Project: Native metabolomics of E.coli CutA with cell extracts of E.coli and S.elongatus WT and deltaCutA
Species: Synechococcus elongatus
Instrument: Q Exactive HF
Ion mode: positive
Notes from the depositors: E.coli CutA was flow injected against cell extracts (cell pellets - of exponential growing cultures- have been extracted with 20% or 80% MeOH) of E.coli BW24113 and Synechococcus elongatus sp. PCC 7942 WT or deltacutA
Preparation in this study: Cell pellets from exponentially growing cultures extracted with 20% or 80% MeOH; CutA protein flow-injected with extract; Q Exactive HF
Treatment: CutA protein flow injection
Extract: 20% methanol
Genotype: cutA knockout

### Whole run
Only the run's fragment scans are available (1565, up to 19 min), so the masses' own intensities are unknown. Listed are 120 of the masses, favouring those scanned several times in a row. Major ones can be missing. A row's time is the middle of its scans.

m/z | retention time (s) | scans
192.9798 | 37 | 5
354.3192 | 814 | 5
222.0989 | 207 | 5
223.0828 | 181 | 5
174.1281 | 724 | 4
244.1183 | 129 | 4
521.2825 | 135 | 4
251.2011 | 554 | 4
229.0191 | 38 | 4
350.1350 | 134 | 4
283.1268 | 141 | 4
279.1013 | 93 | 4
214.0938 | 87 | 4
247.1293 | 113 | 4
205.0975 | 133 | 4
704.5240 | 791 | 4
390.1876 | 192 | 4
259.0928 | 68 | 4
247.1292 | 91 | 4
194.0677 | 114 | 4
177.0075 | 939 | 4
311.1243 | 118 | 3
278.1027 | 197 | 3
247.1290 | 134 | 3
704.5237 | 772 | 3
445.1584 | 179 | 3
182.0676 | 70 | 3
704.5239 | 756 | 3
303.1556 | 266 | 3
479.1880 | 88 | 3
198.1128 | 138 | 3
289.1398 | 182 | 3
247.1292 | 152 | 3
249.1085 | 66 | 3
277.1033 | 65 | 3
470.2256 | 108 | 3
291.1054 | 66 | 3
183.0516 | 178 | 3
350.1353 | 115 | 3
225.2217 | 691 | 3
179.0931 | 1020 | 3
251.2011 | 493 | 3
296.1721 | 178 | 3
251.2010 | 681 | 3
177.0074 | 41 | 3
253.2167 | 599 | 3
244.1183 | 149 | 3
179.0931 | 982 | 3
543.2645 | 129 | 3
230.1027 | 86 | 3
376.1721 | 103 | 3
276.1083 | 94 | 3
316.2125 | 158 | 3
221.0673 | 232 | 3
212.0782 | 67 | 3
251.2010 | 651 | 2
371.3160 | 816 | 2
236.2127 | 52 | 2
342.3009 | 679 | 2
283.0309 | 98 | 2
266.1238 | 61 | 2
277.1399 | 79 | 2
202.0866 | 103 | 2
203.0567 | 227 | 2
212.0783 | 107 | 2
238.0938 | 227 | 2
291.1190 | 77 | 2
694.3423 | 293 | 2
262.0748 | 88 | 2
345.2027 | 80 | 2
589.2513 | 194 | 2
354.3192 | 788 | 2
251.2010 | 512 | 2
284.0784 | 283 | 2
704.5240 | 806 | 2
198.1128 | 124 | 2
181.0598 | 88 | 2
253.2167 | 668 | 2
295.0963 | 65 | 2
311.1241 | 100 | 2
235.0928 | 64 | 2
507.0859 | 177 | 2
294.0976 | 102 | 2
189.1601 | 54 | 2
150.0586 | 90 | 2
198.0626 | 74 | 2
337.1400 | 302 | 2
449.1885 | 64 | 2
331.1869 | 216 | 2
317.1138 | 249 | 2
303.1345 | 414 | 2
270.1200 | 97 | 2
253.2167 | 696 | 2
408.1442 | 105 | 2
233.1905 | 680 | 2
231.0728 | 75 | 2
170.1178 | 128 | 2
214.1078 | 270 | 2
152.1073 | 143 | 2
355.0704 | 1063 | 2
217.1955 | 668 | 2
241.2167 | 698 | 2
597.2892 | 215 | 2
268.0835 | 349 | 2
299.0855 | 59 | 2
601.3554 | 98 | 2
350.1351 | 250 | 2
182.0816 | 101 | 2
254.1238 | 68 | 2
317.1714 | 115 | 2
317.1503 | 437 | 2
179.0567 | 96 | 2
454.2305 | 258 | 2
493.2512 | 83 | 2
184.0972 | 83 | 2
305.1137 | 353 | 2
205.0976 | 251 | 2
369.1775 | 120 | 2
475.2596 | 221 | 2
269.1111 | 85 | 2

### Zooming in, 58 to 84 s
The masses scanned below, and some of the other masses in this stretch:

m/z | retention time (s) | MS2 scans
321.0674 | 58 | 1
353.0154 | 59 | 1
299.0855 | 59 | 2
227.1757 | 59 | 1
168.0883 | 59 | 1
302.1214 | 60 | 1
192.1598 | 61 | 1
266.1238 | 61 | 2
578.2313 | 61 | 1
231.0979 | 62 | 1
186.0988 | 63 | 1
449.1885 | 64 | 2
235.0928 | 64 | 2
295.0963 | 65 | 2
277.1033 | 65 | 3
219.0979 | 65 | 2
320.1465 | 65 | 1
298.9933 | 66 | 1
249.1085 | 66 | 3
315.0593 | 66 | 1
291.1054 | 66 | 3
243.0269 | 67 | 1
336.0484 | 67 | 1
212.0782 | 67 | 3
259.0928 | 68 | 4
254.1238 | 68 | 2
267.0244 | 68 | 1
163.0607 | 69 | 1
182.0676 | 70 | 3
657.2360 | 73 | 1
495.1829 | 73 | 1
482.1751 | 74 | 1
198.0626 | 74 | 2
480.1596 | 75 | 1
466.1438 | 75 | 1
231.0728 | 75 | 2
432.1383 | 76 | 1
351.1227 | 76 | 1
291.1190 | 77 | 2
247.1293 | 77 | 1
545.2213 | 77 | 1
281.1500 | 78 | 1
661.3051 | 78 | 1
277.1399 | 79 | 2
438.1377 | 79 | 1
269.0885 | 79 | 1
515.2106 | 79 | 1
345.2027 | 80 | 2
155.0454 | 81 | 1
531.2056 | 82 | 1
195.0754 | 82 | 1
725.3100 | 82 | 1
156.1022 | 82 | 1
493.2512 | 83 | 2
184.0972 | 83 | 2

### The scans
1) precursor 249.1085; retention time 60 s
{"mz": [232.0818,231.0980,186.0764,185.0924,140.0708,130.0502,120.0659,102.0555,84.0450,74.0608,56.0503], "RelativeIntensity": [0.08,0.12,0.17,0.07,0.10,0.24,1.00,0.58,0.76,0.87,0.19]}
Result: Likely gamma-glutamylthreonine, CC(O)C(NC(=O)CCC(N)C(=O)O)C(=O)O (C9H16N2O6, [M+H]+). (p = 0.77). Likely class: Carboxylic acids and derivatives.
Peak assignments: m/z 232.0818 C9H14NO6+ (loss of NH3) | m/z 231.0980 C9H15N2O5+ (loss of H2O) | m/z 186.0764 C8H12NO4+ (loss of CH5NO2) | m/z 185.0924 C8H13N2O3+ (loss of CH2O2 + H2O) | m/z 140.0708 C7H10NO2+ (loss of C2H7NO4) | m/z 130.0502 C5H8NO3+ (loss of C4H9NO3) | m/z 120.0659 C4H10NO3+ (loss of C5H7NO3) | m/z 102.0555 C4H8NO2+ (loss of C5H9NO4) | m/z 84.0450 C4H6NO+ (loss of C5H11NO5) | m/z 74.0608 C3H8NO+ (loss of C6H9NO5) | m/z 56.0503 C3H6N+ (loss of C6H11NO6)
Chance of each structure for C9H16N2O6 [M+H]+: gamma-glutamylthreonine, CC(O)C(NC(=O)CCC(N)C(=O)O)C(=O)O, p=0.77 | other, p=0.23

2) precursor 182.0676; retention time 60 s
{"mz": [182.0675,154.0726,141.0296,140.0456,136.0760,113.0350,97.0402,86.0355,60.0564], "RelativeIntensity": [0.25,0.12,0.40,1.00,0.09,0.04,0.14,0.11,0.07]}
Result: C6H8N5O2+; most likely C6H7N5O2 as [M+H]+. No structure assigned. (p = 0.97).
Peak assignments: m/z 182.0675 precursor | m/z 154.0726 C5H8N5O+ (loss of CO) | m/z 140.0456 C5H6N3O2+ (loss of CH2N2) | m/z 113.0350 C4H5N2O2+ (loss of C2H3N3) | m/z 97.0402 C4H5N2O+ (loss of C2H3N3O)
Chance of each structure for C6H7N5O2 [M+H]+: NC1=NC(=O)C2NC=NC2C(=O)N1, p=0.12 | 4-hydroxy-2-imino-1,4a,8,8a-tetrahydropteridin-7-one, NC1=NC2NC(=O)C=NC2C(=O)N1, p=0.11 | NC(N)=NC(=O)c1c[nH]c(=O)cn1 (in silico), p=0.06 | 2-amino-4a,5,7,8-tetrahydropteridine-4,6-dione, NC1=NC(=O)C2NC(=O)CNC2=N1, p=0.05 | other, p=0.66

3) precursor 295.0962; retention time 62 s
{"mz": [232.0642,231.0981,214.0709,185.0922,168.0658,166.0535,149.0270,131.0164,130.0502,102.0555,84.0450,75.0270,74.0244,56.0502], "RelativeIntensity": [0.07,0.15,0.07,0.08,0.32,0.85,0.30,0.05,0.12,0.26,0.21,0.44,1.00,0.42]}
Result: [M+H]+ of C10H18N2O6S; best candidate, uncertain: gamma-Glutamyl-methionine sulfoxide, C[S+]([O-])CCC(NC(=O)CCC(N)C(=O)O)C(=O)O. (p = 0.55). Likely class: Carboxylic acids and derivatives.
Peak assignments: m/z 232.0642 C9H14NO4S+ (loss of CH5NO2) | m/z 231.0981 C9H15N2O5+ (loss of CH4OS) | m/z 214.0709 C9H12NO5+ | m/z 185.0922 C8H13N2O3+ (loss of C2H6O3S) | m/z 168.0658 C8H10NO3+ | m/z 166.0535 C5H12NO3S+ (loss of C5H7NO3) | m/z 149.0270 C5H9O3S+ (loss of C5H10N2O3) | m/z 131.0164 C5H7O2S+ (loss of C5H12N2O4) | m/z 130.0502 C5H8NO3+ (loss of C5H11NO3S) | m/z 102.0555 C4H8NO2+ (loss of C6H11NO4S) | m/z 84.0450 C4H6NO+ | m/z 74.0244 C2H4NO2+ | m/z 56.0502 C3H6N+
Chance of each structure for C10H18N2O6S [M+H]+: gamma-Glutamyl-methionine sulfoxide, C[S+]([O-])CCC(NC(=O)CCC(N)C(=O)O)C(=O)O, p=0.55 | C[S+]([O-])CCC(NC(=O)C(N)CCC(=O)O)C(=O)O, p=0.04 | other, p=0.41

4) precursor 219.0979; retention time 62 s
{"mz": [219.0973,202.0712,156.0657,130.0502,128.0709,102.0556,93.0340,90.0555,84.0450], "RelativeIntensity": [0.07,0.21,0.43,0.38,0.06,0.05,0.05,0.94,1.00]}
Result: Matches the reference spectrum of Gamma-Glutamylalanine. Formula C8H14N2O5, ion [M+H]+, structure CC(NC(=O)CCC(N)C(=O)O)C(=O)O. Compound class: Organic acids and derivatives > Carboxylic acids and derivatives.
Peak assignments: m/z 219.0973 precursor | m/z 202.0712 C8H12NO5+ (loss of NH3) | m/z 156.0657 C7H10NO3+ (loss of CH5NO2) | m/z 130.0502 C5H8NO3+ (loss of C3H7NO2) | m/z 128.0709 C6H10NO2+ (loss of C2H5NO3) | m/z 102.0556 C4H8NO2+ (loss of C4H7NO3) | m/z 90.0555 C3H8NO2+ (loss of C5H7NO3) | m/z 84.0450 C4H6NO+ (loss of C4H9NO4)

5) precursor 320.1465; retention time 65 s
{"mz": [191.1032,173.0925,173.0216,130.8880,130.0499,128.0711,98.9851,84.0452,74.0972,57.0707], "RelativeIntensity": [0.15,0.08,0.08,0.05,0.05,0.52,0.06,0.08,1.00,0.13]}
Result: Best ion formula, uncertain: C12H22N3O7+. (p = 0.69).
Peak assignments: m/z 191.1032 C7H15N2O4+ (loss of C5H7NO3) | m/z 173.0925 C7H13N2O3+ (loss of C5H9NO4) | m/z 130.0499 C5H8NO3+ (loss of C7H14N2O4) | m/z 128.0711 C6H10NO2+ (loss of C6H12N2O5) | m/z 84.0452 C4H6NO+ | m/z 74.0972 C4H12N+ | m/z 57.0707 C4H9+
Chance of each structure for C12H21N3O7 [M+H]+: gamma-glutamyl-meso-diaminopimelic acid, NC(CCCC(NC(=O)CCC(N)C(=O)O)C(=O)O)C(=O)O, p=0.22 | other, p=0.78

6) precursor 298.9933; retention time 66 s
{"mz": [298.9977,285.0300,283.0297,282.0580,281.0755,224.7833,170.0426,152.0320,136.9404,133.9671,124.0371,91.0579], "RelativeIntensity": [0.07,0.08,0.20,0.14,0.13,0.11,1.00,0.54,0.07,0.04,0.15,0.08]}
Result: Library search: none. Formula candidates: C6H13KO9P+, score 0.23.

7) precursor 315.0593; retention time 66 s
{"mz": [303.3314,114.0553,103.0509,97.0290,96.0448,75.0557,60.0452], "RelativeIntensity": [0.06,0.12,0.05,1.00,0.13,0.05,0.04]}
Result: Likely .gamma.-Glutamyl-L-glutamic Acid, NC(CCC(=O)NC(CCC(=O)O)C(=O)O)C(=O)O (C10H16N2O7, [M+K]+). (p = 0.75). Likely class: Carboxylic acids and derivatives. Another ion of the same compound would help confirm this.
Peak assignments: m/z 114.0553 C5H8NO2+ | m/z 103.0509 C3H7N2O2+ | m/z 97.0290 C5H5O2+ | m/z 96.0448 C5H6NO+ | m/z 75.0557 C2H7N2O+ | m/z 60.0452 C2H6NO+

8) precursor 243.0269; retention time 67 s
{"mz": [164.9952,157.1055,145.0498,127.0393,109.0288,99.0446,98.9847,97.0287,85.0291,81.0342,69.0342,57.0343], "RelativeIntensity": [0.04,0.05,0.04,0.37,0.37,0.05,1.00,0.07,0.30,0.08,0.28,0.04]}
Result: The ion is C6H12O8P+. (p = 1.00). Likely class: Organooxygen compounds.
Peak assignments: m/z 164.9952 C4H6O5P+ (loss of C2H6O3) | m/z 145.0498 C6H9O4+ (loss of H3PO4) | m/z 127.0393 C6H7O3+ | m/z 109.0288 C6H5O2+ | m/z 99.0446 C5H7O2+ (loss of CH5O6P) | m/z 98.9847 H4O4P+ (loss of C6H8O4) | m/z 97.0287 C5H5O2+ | m/z 85.0291 C4H5O2+ (loss of C2H7O6P) | m/z 81.0342 C5H5O+ | m/z 69.0342 C4H5O+ (loss of C2H7O7P) | m/z 57.0343 C3H5O+ (loss of C3H7O7P)

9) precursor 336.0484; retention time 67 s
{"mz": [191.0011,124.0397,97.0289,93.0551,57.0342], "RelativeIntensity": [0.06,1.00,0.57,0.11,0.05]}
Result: Likely nicotinate mononucleotide, O=C([O-])c1ccc[n+](C2OC(COP(=O)(O)O)C(O)C2O)c1 (C11H14NO9P, [M+H]+). (p = 0.75).
Peak assignments: m/z 124.0397 C6H6NO2+ | m/z 97.0289 C5H5O2+ | m/z 93.0551 C3H9O3+ | m/z 57.0342 C3H5O+
Chance of each structure for C11H14NO9P [M+H]+: nicotinate mononucleotide, O=C([O-])c1ccc[n+](C2OC(COP(=O)(O)O)C(O)C2O)c1, p=0.75 | O=C(O)c1cccc[n+]1C1OC(COP(=O)([O-])O)C(O)C1O, p=0.09 | O=C(OC1OC(COP(=O)(O)O)C(O)C1O)c1cccnc1, p=0.05 | COP(=O)([O-])OC1OC([n+]2cccc(C(=O)O)c2)C(O)C1O, p=0.03 | other, p=0.08

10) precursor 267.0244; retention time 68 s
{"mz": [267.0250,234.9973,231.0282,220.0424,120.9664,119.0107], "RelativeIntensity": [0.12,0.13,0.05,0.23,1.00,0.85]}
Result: Best ion formula, uncertain: C6H13NaO8P+. Much of the strong signal is not assigned to this ion.

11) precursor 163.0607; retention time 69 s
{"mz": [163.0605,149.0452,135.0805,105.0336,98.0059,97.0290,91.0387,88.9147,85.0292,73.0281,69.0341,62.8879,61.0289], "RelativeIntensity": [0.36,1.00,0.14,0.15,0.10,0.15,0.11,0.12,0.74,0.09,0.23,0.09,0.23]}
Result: Best ion formula, uncertain: C6H11O5+. (p = 0.83).
Peak assignments: m/z 163.0605 precursor | m/z 149.0452 C5H9O5+ (loss of CH2) | m/z 97.0290 C5H5O2+ | m/z 91.0387 C3H7O3+ (loss of C3H4O2) | m/z 85.0292 C4H5O2+ (loss of C2H6O3) | m/z 73.0281 C3H5O2+ (loss of C3H6O3) | m/z 69.0341 C4H5O+ (loss of C2H6O4) | m/z 61.0289 C2H5O2+ (loss of C4H6O3)

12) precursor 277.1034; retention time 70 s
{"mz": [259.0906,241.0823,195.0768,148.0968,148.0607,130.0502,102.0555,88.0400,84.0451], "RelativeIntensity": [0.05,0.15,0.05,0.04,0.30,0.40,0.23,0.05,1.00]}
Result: Elutes with scan 7, and together they fit one molecule, C10H16N2O7, as [M+K]+ there and [M+H]+ here. That would make the ion C10H17N2O7+.
Peak assignments: m/z 241.0823 C10H13N2O5+ (loss of 2 H2O) | m/z 195.0768 C9H11N2O3+ | m/z 148.0968 C6H14NO3+ (loss of C4H3NO4) | m/z 148.0607 C5H10NO4+ (loss of C5H7NO3) | m/z 130.0502 C5H8NO3+ (loss of C5H9NO4) | m/z 102.0555 C4H8NO2+ (loss of C6H9NO5) | m/z 88.0400 C3H6NO2+ (loss of C7H11NO5) | m/z 84.0451 C4H6NO+ (loss of C6H11NO6)
Chance of each structure for C10H16N2O7 [M+H]+: Glu-glu, NC(CCC(=O)O)C(=O)NC(CCC(=O)O)C(=O)O, p=0.58 | .gamma.-Glutamyl-L-glutamic Acid, NC(CCC(=O)NC(CCC(=O)O)C(=O)O)C(=O)O, p=0.07 | other, p=0.35

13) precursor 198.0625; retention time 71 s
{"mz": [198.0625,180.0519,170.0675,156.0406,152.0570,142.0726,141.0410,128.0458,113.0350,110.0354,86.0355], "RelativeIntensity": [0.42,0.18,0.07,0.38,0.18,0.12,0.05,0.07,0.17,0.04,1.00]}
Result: The ion is C6H8N5O3+. (p = 1.00).
Peak assignments: m/z 198.0625 precursor | m/z 180.0519 C6H6N5O2+ (loss of H2O) | m/z 170.0675 C5H8N5O2+ (loss of CO) | m/z 156.0406 C5H6N3O3+ (loss of CH2N2) | m/z 152.0570 C5H6N5O+ (loss of CH2O2) | m/z 141.0410 C4H5N4O2+ (loss of C2H3NO) | m/z 128.0458 C4H6N3O2+ (loss of C2H2N2O) | m/z 113.0350 C4H5N2O2+ (loss of C2H3N3O) | m/z 110.0354 C4H4N3O+ (loss of C2H4N2O2)

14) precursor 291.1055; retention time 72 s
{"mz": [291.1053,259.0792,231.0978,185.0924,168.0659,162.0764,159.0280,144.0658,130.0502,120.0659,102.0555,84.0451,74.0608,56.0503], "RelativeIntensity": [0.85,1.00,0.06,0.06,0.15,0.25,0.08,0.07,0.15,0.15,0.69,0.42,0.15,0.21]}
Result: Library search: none. Formula: undetermined. Losses from the precursor: CH4O to 259.0792. Fragments with one fitting formula: 168.0659 C8H10NO3+, 162.0764 C6H12NO4+, 144.0658 C6H10NO3+, 130.0502 C5H8NO3+, 120.0659 C4H10NO3+, 102.0555 C4H8NO2+, 84.0451 C4H6NO+. Often a marker: 84.0451 (glutamate or glutamine fragment); isomers are possible.

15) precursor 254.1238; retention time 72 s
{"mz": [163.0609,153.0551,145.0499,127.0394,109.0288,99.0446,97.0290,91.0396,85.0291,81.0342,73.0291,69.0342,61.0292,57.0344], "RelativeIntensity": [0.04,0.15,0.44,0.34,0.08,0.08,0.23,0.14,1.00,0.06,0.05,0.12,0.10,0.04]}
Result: C9H20NO7+; most likely C9H16O7 as [M+NH4]+. No structure assigned. (p = 0.96).
Peak assignments: m/z 163.0609 C6H11O5+ (loss of C3H9NO2) | m/z 153.0551 C8H9O3+ | m/z 145.0499 C6H9O4+ | m/z 127.0394 C6H7O3+ | m/z 109.0288 C6H5O2+ | m/z 99.0446 C5H7O2+ | m/z 97.0290 C5H5O2+ | m/z 91.0396 C3H7O3+ (loss of C6H13NO4) | m/z 85.0291 C4H5O2+ | m/z 81.0342 C5H5O+ | m/z 73.0291 C3H5O2+ (loss of C6H15NO5) | m/z 69.0342 C4H5O+ | m/z 61.0292 C2H5O2+ (loss of C7H15NO5) | m/z 57.0344 C3H5O+ (loss of C6H15NO6)
Chance of each structure for C9H16O7 [M+NH4]+: CC(=O)COC1OC(CO)C(O)C(O)C1O, p=0.14 | 2-(hydroxymethyl)-6-(oxiran-2-ylmethoxy)oxane-3,4,5-triol, OCC1OC(OCC2CO2)C(O)C(O)C1O, p=0.08 | COC1COC2C(O1)OC(CO)C(O)C2O, p=0.03 | other, p=0.75

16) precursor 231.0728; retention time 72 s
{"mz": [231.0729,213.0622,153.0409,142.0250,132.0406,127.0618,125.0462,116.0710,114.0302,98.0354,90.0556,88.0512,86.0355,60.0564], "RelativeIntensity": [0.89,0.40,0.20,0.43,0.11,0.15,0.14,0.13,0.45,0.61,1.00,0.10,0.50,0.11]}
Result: C7H11N4O5+; most likely C7H10N4O5 as [M+H]+. No structure assigned. (p = 0.98). Likely class: Carboxylic acids and derivatives.
Peak assignments: m/z 231.0729 precursor | m/z 213.0622 C7H9N4O4+ (loss of H2O) | m/z 153.0409 C5H5N4O2+ (loss of C2H6O3) | m/z 142.0250 C4H4N3O3+ (loss of C3H7NO2) | m/z 132.0406 C3H6N3O3+ (loss of C4H5NO2) | m/z 127.0618 C4H7N4O+ (loss of C3H4O4) | m/z 125.0462 C4H5N4O+ (loss of C3H6O4) | m/z 116.0710 C5H10NO2+ (loss of C2HN3O3) | m/z 114.0302 C3H4N3O2+ (loss of C4H7NO3) | m/z 98.0354 C3H4N3O+ (loss of C4H7NO4) | m/z 90.0556 C3H8NO2+ (loss of C4H3N3O3)

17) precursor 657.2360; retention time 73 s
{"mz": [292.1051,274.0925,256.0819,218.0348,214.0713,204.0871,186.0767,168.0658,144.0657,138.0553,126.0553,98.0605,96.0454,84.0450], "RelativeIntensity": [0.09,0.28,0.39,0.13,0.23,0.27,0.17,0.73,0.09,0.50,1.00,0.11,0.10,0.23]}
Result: The ion is C25H41N2O18+. (p = 1.00). Likely class: Organooxygen compounds.
Peak assignments: m/z 274.0925 C11H16NO7+ | m/z 256.0819 C11H14NO6+ | m/z 214.0713 C9H12NO5+ | m/z 204.0871 C8H14NO5+ | m/z 186.0767 C8H12NO4+ | m/z 168.0658 C8H10NO3+ | m/z 144.0657 C6H10NO3+ | m/z 138.0553 C7H8NO2+ | m/z 126.0553 C6H8NO2+ | m/z 98.0605 C5H8NO+ | m/z 96.0454 C5H6NO+ | m/z 84.0450 C4H6NO+

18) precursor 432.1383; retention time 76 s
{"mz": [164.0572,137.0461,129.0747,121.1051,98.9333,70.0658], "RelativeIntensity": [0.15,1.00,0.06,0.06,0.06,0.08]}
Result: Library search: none. Formula: undetermined. Fragments with one fitting formula: 164.0572 C6H6N5O+, 137.0461 C5H5N4O+.

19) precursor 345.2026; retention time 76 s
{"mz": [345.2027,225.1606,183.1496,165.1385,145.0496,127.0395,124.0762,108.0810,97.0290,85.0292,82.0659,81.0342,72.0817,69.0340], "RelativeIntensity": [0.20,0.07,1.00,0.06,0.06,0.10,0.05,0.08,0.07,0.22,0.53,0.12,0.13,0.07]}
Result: C16H29N2O6+; most likely C16H28N2O6 as [M+H]+. No structure assigned. (p = 0.78).
Peak assignments: m/z 345.2027 precursor | m/z 225.1606 C12H21N2O2+ (loss of C4H8O4) | m/z 183.1496 C10H19N2O+ (loss of C6H10O5) | m/z 165.1385 C10H17N2+ (loss of C6H12O6) | m/z 145.0496 C6H9O4+ | m/z 127.0395 C6H7O3+ | m/z 124.0762 C7H10NO+ | m/z 108.0810 C7H10N+ | m/z 97.0290 C5H5O2+ | m/z 85.0292 C4H5O2+ | m/z 82.0659 C5H8N+ | m/z 81.0342 C5H5O+ | m/z 72.0817 C4H10N+ | m/z 69.0340 C4H5O+

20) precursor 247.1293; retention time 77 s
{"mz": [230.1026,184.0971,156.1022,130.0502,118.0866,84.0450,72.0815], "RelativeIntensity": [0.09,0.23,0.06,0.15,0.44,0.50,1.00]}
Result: Likely gamma-glutamylvaline, CC(C)C(NC(=O)CCC(N)C(=O)O)C(=O)O (C10H18N2O5, [M+H]+). (p = 0.71). Likely class: Carboxylic acids and derivatives.
Peak assignments: m/z 230.1026 C10H16NO5+ (loss of NH3) | m/z 184.0971 C9H14NO3+ (loss of CH5NO2) | m/z 156.1022 C8H14NO2+ (loss of C2H5NO3) | m/z 130.0502 C5H8NO3+ (loss of C5H11NO2) | m/z 118.0866 C5H12NO2+ (loss of C5H7NO3) | m/z 84.0450 C4H6NO+ (loss of C6H13NO4) | m/z 72.0815 C4H10N+ valine immonium
Chance of each structure for C10H18N2O5 [M+H]+: gamma-glutamylvaline, CC(C)C(NC(=O)CCC(N)C(=O)O)C(=O)O, p=0.71 | 2-amino-5-[[(1S)-1-carboxybutyl]amino]-5-oxopentanoic acid, CCCC(NC(=O)CCC(N)C(=O)O)C(=O)O, p=0.04 | other, p=0.25

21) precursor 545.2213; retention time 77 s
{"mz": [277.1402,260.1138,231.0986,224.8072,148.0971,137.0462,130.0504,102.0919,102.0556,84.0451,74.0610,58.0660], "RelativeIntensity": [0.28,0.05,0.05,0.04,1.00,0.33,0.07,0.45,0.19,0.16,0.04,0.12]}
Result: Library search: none. Formula candidates: C21H33N6O11+, score 0.17. Fragments with one fitting formula: 148.0971 C6H14NO3+, 137.0462 C5H5N4O+, 130.0504 C5H8NO3+, 102.0919 C5H12NO+, 102.0556 C4H8NO2+.

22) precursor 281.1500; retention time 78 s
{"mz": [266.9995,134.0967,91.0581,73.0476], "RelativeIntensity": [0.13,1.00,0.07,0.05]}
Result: C14H21N2O4+; most likely C14H20N2O4 as [M+H]+. No structure assigned. (p = 0.73). Likely class: Carboxylic acids and derivatives.
Peak assignments: m/z 134.0967 C9H12N+ (loss of C5H9NO4)
Chance of each structure for C14H20N2O4 [M+H]+: CNC(Cc1ccccc1)C(=O)NC(C(=O)O)C(C)O, p=0.14 | 2-[[4-(dimethylamino)phenyl]methylamino]pentanedioic acid, CN(C)c1ccc(CNC(CCC(=O)O)C(=O)O)cc1, p=0.07 | other, p=0.79

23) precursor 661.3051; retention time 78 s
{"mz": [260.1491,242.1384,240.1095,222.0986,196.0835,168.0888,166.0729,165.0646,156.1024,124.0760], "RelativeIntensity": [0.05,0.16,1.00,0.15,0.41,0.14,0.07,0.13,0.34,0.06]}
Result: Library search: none. Formula: undetermined. Fragments with one fitting formula: 168.0888 C6H10N5O+, 166.0729 C6H8N5O+, 156.1024 C8H14NO2+, 124.0760 C7H10NO+.

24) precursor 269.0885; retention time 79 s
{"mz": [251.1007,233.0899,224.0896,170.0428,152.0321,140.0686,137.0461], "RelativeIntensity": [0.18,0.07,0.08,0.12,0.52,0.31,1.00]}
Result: The ion is C10H13N4O5+. This scan alone may not settle the call.

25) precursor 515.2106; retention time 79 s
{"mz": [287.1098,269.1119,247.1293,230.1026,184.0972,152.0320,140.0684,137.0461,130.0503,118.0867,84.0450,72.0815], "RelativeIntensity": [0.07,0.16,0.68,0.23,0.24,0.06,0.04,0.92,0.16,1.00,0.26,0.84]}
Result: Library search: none. Formula: undetermined. Fragments with one fitting formula: 137.0461 C5H5N4O+, 130.0503 C5H8NO3+, 118.0867 C5H12NO2+, 84.0450 C4H6NO+. Often a marker: 84.0450 (glutamate or glutamine fragment); isomers are possible.

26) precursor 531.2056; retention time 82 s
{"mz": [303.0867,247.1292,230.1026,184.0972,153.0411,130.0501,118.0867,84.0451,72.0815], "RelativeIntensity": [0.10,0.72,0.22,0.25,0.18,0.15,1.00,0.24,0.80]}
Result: Appears at about the same time as scan 20, and the two masses fit one molecule, C10H18N2O5, as [M+H]+ there and [2M+K]+ here. Without that clue: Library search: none. Formula: undetermined. Fragments with one fitting formula: 130.0501 C5H8NO3+, 118.0867 C5H12NO2+.

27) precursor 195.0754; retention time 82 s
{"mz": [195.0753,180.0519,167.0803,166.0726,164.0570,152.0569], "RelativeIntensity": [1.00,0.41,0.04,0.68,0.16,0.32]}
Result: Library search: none. Formula: undetermined. Fragments with one fitting formula: 166.0726 C6H8N5O+, 164.0570 C6H6N5O+.

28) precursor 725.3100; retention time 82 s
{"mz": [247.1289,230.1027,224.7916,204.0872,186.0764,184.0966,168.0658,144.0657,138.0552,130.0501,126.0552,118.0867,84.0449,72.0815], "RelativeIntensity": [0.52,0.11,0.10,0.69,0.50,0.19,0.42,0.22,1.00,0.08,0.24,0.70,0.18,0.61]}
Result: C29H49N4O17+; most likely C29H48N4O17 as [M+H]+. No structure assigned. (p = 0.80).
Peak assignments: m/z 247.1289 C10H19N2O5+ | m/z 230.1027 C10H16NO5+ | m/z 204.0872 C8H14NO5+ | m/z 186.0764 C8H12NO4+ | m/z 184.0966 C9H14NO3+ | m/z 168.0658 C8H10NO3+ | m/z 144.0657 C6H10NO3+ | m/z 138.0552 C7H8NO2+ | m/z 130.0501 C5H8NO3+ | m/z 126.0552 C6H8NO2+ | m/z 118.0867 C5H12NO2+ | m/z 84.0449 C4H6NO+ | m/z 72.0815 C4H10N+
Chance of each structure for C29H48N4O17 [M+H]+: CC(=O)NC1C(OC2C(CO)OC(O)C(NC(C)=O)C2OC(C)C(=O)NC(CCC(=O)NC(C(=O)O)C(C)C)C(=O)O)OC(CO)C(O)C1O (in silico), p=0.17 | other, p=0.83

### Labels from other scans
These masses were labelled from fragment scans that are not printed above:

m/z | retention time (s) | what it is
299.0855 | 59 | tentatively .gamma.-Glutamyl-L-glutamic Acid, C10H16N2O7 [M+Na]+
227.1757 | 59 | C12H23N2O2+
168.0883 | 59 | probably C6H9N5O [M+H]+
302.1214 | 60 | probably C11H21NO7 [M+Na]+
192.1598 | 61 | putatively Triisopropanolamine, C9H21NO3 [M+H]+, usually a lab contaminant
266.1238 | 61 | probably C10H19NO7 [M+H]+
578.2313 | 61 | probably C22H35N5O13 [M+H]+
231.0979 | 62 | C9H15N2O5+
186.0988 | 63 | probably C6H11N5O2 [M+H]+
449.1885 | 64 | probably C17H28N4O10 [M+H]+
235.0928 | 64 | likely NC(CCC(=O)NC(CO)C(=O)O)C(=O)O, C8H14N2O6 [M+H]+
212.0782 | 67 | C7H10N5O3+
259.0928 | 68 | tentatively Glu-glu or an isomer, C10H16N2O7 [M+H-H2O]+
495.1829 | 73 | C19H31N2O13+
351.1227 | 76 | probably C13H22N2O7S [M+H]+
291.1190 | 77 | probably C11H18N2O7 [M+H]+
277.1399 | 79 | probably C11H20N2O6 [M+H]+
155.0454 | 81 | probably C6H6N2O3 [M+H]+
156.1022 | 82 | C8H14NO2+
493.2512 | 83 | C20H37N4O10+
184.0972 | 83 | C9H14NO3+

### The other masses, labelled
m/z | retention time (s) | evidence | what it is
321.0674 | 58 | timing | probably [M+2Na-H]+ of the molecule that gives 299.0855 (tentatively .gamma.-Glutamyl-L-glutamic Acid)
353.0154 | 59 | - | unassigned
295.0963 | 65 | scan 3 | tentatively gamma-Glutamyl-methionine sulfoxide, C10H18N2O6S [M+H]+
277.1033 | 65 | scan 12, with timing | probably [M+H]+ of the molecule that gives 315.0593 (likely .gamma.-Glutamyl-L-glutamic Acid)
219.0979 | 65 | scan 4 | putatively Gamma-Glutamylalanine, C8H14N2O5 [M+H]+
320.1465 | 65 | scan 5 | tentatively C12H22N3O7+
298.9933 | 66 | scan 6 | unassigned
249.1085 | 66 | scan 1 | likely gamma-glutamylthreonine, C9H16N2O6 [M+H]+
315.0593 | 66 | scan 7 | likely .gamma.-Glutamyl-L-glutamic Acid, C10H16N2O7 [M+K]+
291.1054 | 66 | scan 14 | unassigned
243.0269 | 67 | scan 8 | C6H12O8P+
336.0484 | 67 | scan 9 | likely nicotinate mononucleotide, C11H14NO9P [M+H]+
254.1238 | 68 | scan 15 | probably C9H16O7 [M+NH4]+
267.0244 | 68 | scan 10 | tentatively C6H13NaO8P+ (the spectrum may be mixed)
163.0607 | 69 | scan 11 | tentatively C6H11O5+
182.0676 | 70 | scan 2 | probably C6H7N5O2 [M+H]+
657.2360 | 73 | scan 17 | C25H41N2O18+
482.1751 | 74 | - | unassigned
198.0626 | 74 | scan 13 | C6H8N5O3+
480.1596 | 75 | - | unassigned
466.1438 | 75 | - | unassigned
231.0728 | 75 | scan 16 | probably C7H10N4O5 [M+H]+
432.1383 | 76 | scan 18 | unassigned
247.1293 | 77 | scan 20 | likely gamma-glutamylvaline, C10H18N2O5 [M+H]+
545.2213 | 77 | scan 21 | unassigned
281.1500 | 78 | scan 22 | probably C14H20N2O4 [M+H]+
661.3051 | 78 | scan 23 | unassigned
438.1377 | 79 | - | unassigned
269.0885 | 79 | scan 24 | probably C10H13N4O5+
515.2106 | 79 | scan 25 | unassigned
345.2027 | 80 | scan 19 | probably C16H28N2O6 [M+H]+
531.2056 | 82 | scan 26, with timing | probably [2M+K]+ of the molecule that gives 247.1293 (likely gamma-glutamylvaline)
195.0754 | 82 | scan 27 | unassigned
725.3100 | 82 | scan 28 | probably C29H48N4O17 [M+H]+

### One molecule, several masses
- At 59 s, 2 masses probably come from one molecule, tentatively .gamma.-Glutamyl-L-glutamic Acid (C10H16N2O7): 299.0855 [M+Na]+ and 321.0674 [M+2Na-H]+.
- At 66 s, 2 masses probably come from one molecule, likely .gamma.-Glutamyl-L-glutamic Acid (C10H16N2O7): 315.0593 [M+K]+ and 277.1033 [M+H]+.
- At 77 s, 2 masses probably come from one molecule, likely gamma-glutamylvaline (C10H18N2O5): 247.1293 [M+H]+ and 531.2056 [2M+K]+.